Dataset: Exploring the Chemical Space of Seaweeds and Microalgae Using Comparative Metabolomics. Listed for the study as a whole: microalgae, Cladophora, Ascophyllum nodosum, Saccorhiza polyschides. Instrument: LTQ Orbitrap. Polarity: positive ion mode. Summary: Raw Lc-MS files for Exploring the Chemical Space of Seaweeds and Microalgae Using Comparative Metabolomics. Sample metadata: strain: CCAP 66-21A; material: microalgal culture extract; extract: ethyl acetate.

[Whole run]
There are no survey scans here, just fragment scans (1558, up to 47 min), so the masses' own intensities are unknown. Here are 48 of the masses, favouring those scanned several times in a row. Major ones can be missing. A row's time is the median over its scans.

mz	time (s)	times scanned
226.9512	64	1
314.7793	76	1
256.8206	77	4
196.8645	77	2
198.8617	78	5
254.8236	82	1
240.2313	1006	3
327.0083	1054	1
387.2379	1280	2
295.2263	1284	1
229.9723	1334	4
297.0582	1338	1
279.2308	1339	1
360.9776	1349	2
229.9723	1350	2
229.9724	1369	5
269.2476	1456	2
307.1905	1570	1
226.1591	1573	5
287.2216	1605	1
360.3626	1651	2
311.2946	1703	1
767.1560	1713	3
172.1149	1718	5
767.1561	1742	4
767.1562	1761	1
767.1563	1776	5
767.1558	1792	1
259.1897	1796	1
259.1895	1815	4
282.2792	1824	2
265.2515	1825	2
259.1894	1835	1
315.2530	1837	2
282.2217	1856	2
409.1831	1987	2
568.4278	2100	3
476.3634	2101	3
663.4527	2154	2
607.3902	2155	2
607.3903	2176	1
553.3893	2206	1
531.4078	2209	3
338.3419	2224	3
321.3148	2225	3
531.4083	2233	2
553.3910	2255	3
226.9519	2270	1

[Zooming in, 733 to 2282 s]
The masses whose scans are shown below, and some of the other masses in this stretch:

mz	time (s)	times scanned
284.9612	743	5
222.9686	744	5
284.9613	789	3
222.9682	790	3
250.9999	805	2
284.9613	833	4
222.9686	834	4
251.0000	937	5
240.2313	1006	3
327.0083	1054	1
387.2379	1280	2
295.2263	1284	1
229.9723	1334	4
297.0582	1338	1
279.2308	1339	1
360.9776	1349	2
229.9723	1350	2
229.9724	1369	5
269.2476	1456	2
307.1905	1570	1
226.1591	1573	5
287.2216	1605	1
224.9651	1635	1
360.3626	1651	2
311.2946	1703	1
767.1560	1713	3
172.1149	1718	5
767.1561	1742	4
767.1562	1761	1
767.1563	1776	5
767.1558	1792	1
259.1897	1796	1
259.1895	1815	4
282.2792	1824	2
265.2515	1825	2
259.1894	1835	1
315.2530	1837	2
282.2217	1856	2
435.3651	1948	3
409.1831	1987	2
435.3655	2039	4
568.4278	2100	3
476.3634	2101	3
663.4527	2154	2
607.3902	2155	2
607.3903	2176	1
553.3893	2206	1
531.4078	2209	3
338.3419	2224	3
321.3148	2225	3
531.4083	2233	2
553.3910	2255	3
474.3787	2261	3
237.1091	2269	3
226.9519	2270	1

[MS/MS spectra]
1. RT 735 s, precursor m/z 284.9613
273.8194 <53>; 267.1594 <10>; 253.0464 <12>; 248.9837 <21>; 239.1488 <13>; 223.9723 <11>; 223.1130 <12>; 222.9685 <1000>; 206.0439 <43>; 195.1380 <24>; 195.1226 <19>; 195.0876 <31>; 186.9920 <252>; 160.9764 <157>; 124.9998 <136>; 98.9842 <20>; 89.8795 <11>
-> Level 2: Tris(2-chloroethyl) phosphate | C6H12Cl3O4P | [M+H]+ | O=P(OCCCl)(OCCCl)OCCCl.
Annotated peaks:
- 248.9837: C6H12Cl2O4P+ (loss of HCl)

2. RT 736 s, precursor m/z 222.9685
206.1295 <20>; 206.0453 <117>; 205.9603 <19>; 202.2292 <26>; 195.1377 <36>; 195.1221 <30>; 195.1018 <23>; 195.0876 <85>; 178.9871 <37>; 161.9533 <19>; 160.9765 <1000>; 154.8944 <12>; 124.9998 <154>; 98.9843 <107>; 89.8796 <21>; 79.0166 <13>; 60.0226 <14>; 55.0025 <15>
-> Ion formula C4H10Cl2O4P+; adduct and structure open. May be an in-source fragment. Confidence 0.95.

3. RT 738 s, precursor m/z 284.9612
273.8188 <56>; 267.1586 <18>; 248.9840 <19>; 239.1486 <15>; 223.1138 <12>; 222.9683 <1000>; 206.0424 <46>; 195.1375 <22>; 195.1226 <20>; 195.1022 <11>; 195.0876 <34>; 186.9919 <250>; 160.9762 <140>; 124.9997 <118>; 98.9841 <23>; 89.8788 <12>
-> C6H12Cl3O4P, seen as [M+H]+. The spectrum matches Tris(2-chloroethyl) phosphate, O=P(OCCCl)(OCCCl)OCCCl (MSI level 2).
Annotated peaks:
- 248.9840: C6H12Cl2O4P+ (loss of HCl)

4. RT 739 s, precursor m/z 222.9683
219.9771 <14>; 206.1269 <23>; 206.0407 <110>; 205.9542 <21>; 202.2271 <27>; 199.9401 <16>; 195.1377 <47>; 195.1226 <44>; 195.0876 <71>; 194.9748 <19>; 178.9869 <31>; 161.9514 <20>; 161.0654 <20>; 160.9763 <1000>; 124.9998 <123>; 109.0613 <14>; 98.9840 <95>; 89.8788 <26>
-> Ion formula C4H10Cl2O4P+; adduct and structure open. May be an in-source fragment. Confidence 0.95.

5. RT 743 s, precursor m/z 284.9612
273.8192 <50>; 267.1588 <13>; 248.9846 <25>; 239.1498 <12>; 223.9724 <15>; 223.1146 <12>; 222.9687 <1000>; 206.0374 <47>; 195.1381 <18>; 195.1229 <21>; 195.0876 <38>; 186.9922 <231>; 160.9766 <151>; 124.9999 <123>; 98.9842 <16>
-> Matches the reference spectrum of Tris(2-chloroethyl) phosphate. Formula C6H12Cl3O4P, ion [M+H]+, structure O=P(OCCCl)(OCCCl)OCCCl.
Annotated peaks:
- 248.9846: C6H12Cl2O4P+ (loss of HCl)

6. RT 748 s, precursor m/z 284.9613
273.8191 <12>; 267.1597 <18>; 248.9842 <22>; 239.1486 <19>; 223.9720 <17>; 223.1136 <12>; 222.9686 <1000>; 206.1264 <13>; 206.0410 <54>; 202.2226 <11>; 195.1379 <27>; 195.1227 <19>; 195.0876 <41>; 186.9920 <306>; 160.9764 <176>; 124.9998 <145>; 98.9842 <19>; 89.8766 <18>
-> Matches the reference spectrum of Tris(2-chloroethyl) phosphate. Formula C6H12Cl3O4P, ion [M+H]+, structure O=P(OCCCl)(OCCCl)OCCCl.
Annotated peaks:
- 248.9842: C6H12Cl2O4P+ (loss of HCl)

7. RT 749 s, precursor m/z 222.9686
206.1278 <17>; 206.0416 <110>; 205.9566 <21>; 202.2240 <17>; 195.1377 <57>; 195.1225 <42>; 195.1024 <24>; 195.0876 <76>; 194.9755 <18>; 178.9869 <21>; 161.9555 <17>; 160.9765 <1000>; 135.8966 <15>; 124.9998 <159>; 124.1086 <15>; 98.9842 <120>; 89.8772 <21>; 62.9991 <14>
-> Ion formula C4H10Cl2O4P+; adduct and structure open. May be an in-source fragment. Confidence 0.95.

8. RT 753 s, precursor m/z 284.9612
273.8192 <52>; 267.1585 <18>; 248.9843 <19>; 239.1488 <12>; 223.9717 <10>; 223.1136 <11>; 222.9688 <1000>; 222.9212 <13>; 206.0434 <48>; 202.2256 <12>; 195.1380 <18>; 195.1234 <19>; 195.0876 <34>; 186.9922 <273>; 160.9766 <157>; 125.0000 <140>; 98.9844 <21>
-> [M+H]+ of Tris(2-chloroethyl) phosphate (C6H12Cl3O4P); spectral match. O=P(OCCCl)(OCCCl)OCCCl.
Annotated peaks:
- 248.9843: C6H12Cl2O4P+ (loss of HCl)

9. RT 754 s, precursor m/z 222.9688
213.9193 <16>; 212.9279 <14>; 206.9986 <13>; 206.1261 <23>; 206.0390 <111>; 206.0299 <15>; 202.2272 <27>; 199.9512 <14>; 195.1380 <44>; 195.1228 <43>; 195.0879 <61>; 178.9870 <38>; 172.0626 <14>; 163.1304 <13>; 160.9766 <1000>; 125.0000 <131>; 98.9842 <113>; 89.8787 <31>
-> Ion formula C4H10Cl2O4P+; adduct and structure open. May be an in-source fragment. Confidence 0.95.

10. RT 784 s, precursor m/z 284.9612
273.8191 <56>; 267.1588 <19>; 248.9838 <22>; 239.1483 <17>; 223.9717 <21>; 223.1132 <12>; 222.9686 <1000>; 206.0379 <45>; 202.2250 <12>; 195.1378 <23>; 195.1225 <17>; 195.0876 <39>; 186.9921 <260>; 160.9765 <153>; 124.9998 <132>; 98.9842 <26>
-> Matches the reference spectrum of Tris(2-chloroethyl) phosphate. Formula C6H12Cl3O4P, ion [M+H]+, structure O=P(OCCCl)(OCCCl)OCCCl.
Annotated peaks:
- 248.9838: C6H12Cl2O4P+ (loss of HCl)

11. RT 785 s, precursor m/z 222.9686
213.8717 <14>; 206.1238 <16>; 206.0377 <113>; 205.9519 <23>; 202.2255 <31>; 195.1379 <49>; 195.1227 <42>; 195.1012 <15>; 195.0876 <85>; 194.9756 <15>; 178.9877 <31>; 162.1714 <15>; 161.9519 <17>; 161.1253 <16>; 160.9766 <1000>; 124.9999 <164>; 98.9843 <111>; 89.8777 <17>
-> Ion formula C4H10Cl2O4P+; adduct and structure open. May be an in-source fragment. Confidence 0.95.

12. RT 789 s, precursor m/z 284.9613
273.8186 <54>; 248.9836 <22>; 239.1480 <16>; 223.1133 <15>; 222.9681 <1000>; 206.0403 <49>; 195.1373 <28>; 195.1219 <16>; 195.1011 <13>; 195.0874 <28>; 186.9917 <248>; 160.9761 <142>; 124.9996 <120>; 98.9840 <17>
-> [M+H]+, C6H12Cl3O4P, O=P(OCCCl)(OCCCl)OCCCl, Tris(2-chloroethyl) phosphate [level 2].
Annotated peaks:
- 248.9836: C6H12Cl2O4P+ (loss of HCl)

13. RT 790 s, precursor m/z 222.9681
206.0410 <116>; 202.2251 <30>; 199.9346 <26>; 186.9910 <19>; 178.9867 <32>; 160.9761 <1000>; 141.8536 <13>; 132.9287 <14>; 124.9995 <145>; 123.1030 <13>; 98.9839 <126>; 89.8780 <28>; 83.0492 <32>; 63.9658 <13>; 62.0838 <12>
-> Ion formula C4H10Cl2O4P+; adduct and structure open. May be an in-source fragment. Confidence 0.95.

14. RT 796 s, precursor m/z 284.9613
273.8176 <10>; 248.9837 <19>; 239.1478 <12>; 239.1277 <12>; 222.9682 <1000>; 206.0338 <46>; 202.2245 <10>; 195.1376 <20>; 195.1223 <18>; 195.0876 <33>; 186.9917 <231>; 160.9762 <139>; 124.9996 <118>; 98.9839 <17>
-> Putatively Tris(2-chloroethyl) phosphate (C6H12Cl3O4P, [M+H]+): O=P(OCCCl)(OCCCl)OCCCl.
Annotated peaks:
- 248.9837: C6H12Cl2O4P+ (loss of HCl)

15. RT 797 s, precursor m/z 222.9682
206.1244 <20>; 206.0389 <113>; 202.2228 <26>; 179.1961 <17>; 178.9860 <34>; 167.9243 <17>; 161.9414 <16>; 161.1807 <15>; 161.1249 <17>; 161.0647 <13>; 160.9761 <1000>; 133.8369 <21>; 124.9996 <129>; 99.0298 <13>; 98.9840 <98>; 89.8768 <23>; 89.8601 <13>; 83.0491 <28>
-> Ion formula C4H10Cl2O4P+; adduct and structure open. May be an in-source fragment. Confidence 0.95.

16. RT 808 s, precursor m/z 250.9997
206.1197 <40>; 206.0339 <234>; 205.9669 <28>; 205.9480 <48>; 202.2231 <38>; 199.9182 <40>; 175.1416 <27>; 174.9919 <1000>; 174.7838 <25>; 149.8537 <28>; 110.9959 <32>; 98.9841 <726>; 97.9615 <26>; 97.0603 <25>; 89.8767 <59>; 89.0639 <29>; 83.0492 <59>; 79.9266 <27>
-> Ion formula C6H14Cl2O4P+; adduct and structure open. May be an in-source fragment. Confidence 0.96.
Annotated peaks:
- 83.0492: C5H7O+

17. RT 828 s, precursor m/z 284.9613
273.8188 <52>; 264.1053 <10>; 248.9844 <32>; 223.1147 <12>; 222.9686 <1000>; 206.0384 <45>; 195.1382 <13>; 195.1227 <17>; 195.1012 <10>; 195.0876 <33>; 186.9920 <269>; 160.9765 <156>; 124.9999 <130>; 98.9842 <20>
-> Putatively Tris(2-chloroethyl) phosphate (C6H12Cl3O4P, [M+H]+): O(CCCl)P(=O)(OCCCl)OCCCl.
Annotated peaks:
- 248.9844: C6H12Cl2O4P+ (loss of HCl)

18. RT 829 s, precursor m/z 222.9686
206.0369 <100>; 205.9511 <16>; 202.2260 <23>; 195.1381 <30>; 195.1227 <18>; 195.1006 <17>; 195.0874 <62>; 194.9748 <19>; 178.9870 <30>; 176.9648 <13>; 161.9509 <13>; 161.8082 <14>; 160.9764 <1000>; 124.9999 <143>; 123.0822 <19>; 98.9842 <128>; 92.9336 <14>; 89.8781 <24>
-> Ion formula C4H10Cl2O4P+; adduct and structure open. May be an in-source fragment. Confidence 0.95.

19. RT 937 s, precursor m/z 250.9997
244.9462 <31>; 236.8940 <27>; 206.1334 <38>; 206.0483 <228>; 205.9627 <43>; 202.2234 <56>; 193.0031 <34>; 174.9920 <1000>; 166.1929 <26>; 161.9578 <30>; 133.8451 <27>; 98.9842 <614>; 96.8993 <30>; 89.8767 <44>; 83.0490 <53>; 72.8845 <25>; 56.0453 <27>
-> Tentative composition C6H14Cl2O4P+. Confidence 0.57.
Candidates for C6H13Cl2O4P [M+H]+, with the chance of each:
- Bis-(1-chloro-2-propyl) phosphate, CC(CCl)OP(=O)(O)OC(C)CCl, p=0.29
- not listed, p=0.71
Annotated peaks:
- 83.0490: C5H7O+

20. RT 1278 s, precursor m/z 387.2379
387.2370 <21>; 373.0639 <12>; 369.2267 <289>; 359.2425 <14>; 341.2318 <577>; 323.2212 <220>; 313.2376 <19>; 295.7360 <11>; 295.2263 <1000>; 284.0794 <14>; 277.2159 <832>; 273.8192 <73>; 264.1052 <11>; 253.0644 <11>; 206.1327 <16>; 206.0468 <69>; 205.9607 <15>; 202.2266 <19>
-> Likely formula C20H34O7 ([M+H]+, ion C20H35O7+). Confidence 0.92.
Annotated peaks:
- 277.2159: C18H29O2+
- 295.2263: C18H31O3+ (loss of C2H4O4)
- 323.2212: C19H31O4+ (loss of CH2O2 + H2O)
- 341.2318: C19H33O5+ (loss of CH2O2)
- 369.2267: C20H33O6+ (loss of H2O)
- 387.2370: C20H35O7+ precursor

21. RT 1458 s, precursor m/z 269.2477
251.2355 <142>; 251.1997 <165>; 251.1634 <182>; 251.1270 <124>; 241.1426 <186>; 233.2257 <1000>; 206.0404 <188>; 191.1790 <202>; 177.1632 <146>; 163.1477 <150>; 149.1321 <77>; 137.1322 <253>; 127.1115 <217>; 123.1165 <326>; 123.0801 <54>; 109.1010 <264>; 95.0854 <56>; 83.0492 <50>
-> Likely formula C17H32O2 ([M+H]+, ion C17H33O2+). Confidence 0.91.
Candidates for C17H32O2 [M+H]+, with the chance of each:
- CC1CC(C(C)(C)C2CCC(O)C(C)C2)CCC1O, p=0.07
- CC(O)CC1C(C)(O)CCC2C(C)(C)CCCC21C, p=0.06
- CCC1(O)CCC2C(C)(C)CCCC2(C)C1CCO, p=0.03
- not listed, p=0.84
Annotated peaks:
- 83.0492: C5H7O+
- 95.0854: C7H11+
- 109.1010: C8H13+
- 123.0801: C8H11O+
- 123.1165: C9H15+
- 127.1115: C8H15O+
- 137.1322: C10H17+
- 191.1790: C14H23+
- 233.2257: C17H29+ (loss of 2 H2O)

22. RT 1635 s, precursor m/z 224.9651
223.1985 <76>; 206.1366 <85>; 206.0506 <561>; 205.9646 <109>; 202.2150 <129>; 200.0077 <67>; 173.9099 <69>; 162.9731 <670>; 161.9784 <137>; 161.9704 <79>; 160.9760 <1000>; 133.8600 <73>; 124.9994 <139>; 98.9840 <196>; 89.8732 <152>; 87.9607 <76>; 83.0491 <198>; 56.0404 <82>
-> Reads as inorganic or metal-containing ion. Confidence 0.65.

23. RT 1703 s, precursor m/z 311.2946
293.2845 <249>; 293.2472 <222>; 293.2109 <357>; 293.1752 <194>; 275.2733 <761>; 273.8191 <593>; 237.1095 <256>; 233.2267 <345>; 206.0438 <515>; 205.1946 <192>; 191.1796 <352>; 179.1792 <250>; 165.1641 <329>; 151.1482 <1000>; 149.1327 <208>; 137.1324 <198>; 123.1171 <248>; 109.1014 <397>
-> Ion formula C20H39O2+; adduct and structure open. Confidence 0.98.
Annotated peaks:
- 109.1014: C8H13+
- 123.1171: C9H15+
- 137.1324: C10H17+
- 149.1327: C11H17+
- 151.1482: C11H19+
- 165.1641: C12H21+
- 179.1792: C13H23+
- 233.2267: C17H29+
- 275.2733: C20H35+ (loss of 2 H2O)
- 293.2845: C20H37O+ (loss of H2O)

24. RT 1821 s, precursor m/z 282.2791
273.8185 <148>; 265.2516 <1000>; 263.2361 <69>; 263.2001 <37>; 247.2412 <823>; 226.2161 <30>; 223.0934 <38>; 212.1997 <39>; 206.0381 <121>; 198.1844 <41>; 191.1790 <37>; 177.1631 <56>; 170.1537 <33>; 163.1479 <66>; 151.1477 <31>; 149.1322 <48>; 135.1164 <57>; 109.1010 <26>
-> Ion formula C18H36NO+; adduct and structure open. Confidence 1.00.
Annotated peaks:
- 135.1164: C10H15+
- 149.1322: C11H17+
- 198.1844: C12H24NO+ (loss of C6H12)
- 247.2412: C18H31+ (loss of H2O + NH3)
- 265.2516: C18H33O+ (loss of NH3)

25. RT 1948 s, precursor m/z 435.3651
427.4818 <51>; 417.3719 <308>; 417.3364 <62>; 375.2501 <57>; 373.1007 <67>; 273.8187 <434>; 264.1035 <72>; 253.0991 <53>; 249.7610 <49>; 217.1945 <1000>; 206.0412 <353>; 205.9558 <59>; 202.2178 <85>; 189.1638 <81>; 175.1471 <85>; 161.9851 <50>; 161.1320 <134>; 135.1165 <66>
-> Formula: undetermined. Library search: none.

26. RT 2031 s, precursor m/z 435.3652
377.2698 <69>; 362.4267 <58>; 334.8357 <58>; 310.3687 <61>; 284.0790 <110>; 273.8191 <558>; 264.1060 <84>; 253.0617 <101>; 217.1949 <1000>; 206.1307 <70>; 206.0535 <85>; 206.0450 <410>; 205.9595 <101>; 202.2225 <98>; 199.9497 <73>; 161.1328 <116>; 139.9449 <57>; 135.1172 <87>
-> Formula: undetermined. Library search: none.

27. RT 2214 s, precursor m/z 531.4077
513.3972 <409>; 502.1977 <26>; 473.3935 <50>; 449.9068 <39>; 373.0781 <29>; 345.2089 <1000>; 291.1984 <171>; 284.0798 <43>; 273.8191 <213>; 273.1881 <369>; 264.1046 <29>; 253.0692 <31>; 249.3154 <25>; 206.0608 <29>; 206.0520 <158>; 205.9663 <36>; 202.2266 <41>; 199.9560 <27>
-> [M+H]+ of C30H58O5S; a weak lead is CCCCCCCCCCCCOC(=O)CCSCCC(=O)OCCCCCCC(O)CCCCC or something close to it. Confidence 0.57.
Annotated peaks:
- 273.1881: C15H29O2S+
- 291.1984: C15H31O3S+
- 345.2089: C18H33O4S+
- 513.3972: C30H57O4S+ (loss of H2O)

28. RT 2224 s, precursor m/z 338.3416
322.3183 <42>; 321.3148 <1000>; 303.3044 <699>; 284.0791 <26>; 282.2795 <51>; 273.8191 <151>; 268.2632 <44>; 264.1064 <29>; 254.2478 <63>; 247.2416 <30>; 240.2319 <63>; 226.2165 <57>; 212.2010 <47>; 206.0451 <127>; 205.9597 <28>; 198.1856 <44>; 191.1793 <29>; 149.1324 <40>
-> Ion formula C22H44NO+; adduct and structure open. Confidence 1.00.
Annotated peaks:
- 149.1324: C11H17+
- 198.1856: C12H24NO+
- 212.2010: C13H26NO+
- 226.2165: C14H28NO+
- 240.2319: C15H30NO+ (loss of C7H14)
- 254.2478: C16H32NO+ (loss of C6H12)
- 268.2632: C17H34NO+ (loss of C5H10)
- 282.2795: C18H36NO+ (loss of C4H8)
- 303.3044: C22H39+ (loss of H2O + NH3)
- 321.3148: C22H41O+ (loss of NH3)

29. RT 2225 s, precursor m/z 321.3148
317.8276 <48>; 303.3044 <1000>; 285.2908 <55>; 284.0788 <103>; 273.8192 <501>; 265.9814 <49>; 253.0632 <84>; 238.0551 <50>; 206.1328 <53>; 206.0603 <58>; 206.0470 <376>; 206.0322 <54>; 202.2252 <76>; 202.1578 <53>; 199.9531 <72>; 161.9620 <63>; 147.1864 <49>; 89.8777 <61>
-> Ion formula C22H41O+; adduct and structure open. Another ion of the same compound would help confirm this. Confidence 0.93.
Annotated peaks:
- 303.3044: C22H39+ (loss of H2O)

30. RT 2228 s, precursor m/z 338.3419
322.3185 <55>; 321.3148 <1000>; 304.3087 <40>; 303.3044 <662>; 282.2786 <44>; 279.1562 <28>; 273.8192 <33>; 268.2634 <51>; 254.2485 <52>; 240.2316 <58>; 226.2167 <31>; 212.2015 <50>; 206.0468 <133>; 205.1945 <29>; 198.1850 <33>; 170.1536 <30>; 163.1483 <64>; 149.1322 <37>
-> Ion formula C22H44NO+; adduct and structure open. Confidence 1.00.
Annotated peaks:
- 163.1483: C12H19+
- 212.2015: C13H26NO+
- 240.2316: C15H30NO+ (loss of C7H14)
- 254.2485: C16H32NO+ (loss of C6H12)
- 268.2634: C17H34NO+ (loss of C5H10)
- 282.2786: C18H36NO+ (loss of C4H8)
- 303.3044: C22H39+ (loss of H2O + NH3)
- 321.3148: C22H41O+ (loss of NH3)

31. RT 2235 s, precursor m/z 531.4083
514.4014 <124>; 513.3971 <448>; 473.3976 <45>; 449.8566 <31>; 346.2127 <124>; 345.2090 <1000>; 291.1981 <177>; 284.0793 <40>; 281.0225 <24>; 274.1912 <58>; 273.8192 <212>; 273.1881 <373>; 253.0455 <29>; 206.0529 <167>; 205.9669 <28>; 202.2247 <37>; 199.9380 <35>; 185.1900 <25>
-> [M+H]+ of C30H58O5S; a weak lead is CCCCCCCCCCCCOC(=O)CCSCCC(=O)OCCCCCCC(O)CCCCC or something close to it. Confidence 0.57.
Annotated peaks:
- 273.1881: C15H29O2S+
- 291.1981: C15H31O3S+
- 345.2090: C18H33O4S+
- 513.3971: C30H57O4S+ (loss of H2O)

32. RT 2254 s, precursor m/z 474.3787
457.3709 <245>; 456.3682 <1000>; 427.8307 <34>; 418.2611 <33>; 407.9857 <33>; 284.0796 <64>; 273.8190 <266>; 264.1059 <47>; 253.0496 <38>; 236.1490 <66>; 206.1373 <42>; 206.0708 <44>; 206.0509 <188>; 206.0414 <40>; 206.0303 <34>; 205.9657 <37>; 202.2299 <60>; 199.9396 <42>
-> Tentative composition C26H52NO6+. This scan alone may not settle the call. Confidence 0.81.
Annotated peaks:
- 236.1490: C10H22NO5+
- 456.3682: C26H50NO5+ (loss of H2O)

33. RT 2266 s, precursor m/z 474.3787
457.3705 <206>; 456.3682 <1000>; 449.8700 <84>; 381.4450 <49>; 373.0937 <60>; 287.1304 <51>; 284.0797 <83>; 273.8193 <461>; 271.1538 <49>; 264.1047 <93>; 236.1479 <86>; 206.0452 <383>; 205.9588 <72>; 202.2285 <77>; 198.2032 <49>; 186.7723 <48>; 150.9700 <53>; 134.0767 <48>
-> Tentative composition C26H52NO6+. This scan alone may not settle the call.

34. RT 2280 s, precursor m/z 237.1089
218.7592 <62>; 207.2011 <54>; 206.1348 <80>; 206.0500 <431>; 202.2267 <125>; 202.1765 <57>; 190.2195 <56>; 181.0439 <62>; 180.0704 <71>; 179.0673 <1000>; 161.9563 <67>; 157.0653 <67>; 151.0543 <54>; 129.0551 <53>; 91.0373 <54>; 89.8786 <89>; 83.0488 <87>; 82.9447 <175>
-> Formula: undetermined. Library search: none.

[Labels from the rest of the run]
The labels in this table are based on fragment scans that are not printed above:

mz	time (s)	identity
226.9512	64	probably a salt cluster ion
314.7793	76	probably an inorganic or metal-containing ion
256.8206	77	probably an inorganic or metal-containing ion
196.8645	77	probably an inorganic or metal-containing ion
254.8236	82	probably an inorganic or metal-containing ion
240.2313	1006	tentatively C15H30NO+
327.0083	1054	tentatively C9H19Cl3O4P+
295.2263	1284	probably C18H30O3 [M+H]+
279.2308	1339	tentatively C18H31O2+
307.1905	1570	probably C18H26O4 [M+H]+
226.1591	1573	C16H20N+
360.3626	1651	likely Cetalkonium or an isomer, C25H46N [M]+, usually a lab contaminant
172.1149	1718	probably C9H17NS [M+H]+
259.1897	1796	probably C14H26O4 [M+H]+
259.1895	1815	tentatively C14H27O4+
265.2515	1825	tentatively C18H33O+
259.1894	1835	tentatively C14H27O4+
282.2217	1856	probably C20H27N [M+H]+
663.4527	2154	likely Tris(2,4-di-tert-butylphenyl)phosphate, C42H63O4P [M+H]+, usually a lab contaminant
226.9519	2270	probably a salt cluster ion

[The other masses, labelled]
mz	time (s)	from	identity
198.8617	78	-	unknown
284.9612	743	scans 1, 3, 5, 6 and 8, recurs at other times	putatively Tris(2-chloroethyl) phosphate, C6H12Cl3O4P [M+H]+, usually a lab contaminant (perhaps background, or a peak's tail)
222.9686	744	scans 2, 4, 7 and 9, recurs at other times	probably C4H10Cl2O4P+ (perhaps background, or a peak's tail)
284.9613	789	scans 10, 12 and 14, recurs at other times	putatively Tris(2-chloroethyl) phosphate, C6H12Cl3O4P [M+H]+, usually a lab contaminant (perhaps background, or a peak's tail)
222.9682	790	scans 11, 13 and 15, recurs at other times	probably C4H10Cl2O4P+ (perhaps background, or a peak's tail)
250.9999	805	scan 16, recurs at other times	probably C6H14Cl2O4P+ (perhaps background, or a peak's tail)
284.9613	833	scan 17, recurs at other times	putatively Tris(2-chloroethyl) phosphate, C6H12Cl3O4P [M+H]+, usually a lab contaminant (perhaps background, or a peak's tail)
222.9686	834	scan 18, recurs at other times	probably C4H10Cl2O4P+ (perhaps background, or a peak's tail)
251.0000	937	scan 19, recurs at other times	tentatively C6H14Cl2O4P+ (perhaps background, or a peak's tail)
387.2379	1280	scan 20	probably C20H34O7 [M+H]+
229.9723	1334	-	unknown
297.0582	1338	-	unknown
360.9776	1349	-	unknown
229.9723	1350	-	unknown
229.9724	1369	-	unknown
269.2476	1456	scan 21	probably C17H32O2 [M+H]+
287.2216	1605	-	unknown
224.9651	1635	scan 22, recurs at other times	probably an inorganic or metal-containing ion (perhaps background, or a peak's tail)
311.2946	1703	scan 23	C20H39O2+
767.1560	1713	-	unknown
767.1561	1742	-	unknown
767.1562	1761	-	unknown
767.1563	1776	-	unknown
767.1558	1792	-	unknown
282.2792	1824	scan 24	C18H36NO+
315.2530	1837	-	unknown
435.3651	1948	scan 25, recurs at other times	unknown (perhaps background, or a peak's tail)
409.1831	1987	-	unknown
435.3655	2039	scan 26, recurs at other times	unknown (perhaps background, or a peak's tail)
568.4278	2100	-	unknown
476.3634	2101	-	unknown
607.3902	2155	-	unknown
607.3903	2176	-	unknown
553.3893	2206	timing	probably [M+Na]+ of the molecule that gives 531.4078 (tentatively CCCCCCCCCCCCOC(=O)CCSCCC(=O)OCCCCCCC(O)CCCCC or an isomer), usually a lab contaminant
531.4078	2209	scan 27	tentatively CCCCCCCCCCCCOC(=O)CCSCCC(=O)OCCCCCCC(O)CCCCC or an isomer, C30H58O5S [M+H]+, usually a lab contaminant
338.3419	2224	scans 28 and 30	C22H44NO+
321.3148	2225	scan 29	probably C22H41O+
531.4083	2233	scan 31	tentatively CCCCCCCCCCCCOC(=O)CCSCCC(=O)OCCCCCCC(O)CCCCC or an isomer, C30H58O5S [M+H]+, usually a lab contaminant
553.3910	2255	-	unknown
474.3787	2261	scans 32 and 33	tentatively C26H52NO6+
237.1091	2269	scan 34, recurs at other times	unknown (perhaps background, or a peak's tail)

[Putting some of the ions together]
- At 2209 s, 2 masses probably come from one molecule, tentatively CCCCCCCCCCCCOC(=O)CCSCCC(=O)OCCCCCCC(O)CCCCC or an isomer (C30H58O5S), usually a lab contaminant: 531.4078 [M+H]+ and 553.3893 [M+Na]+.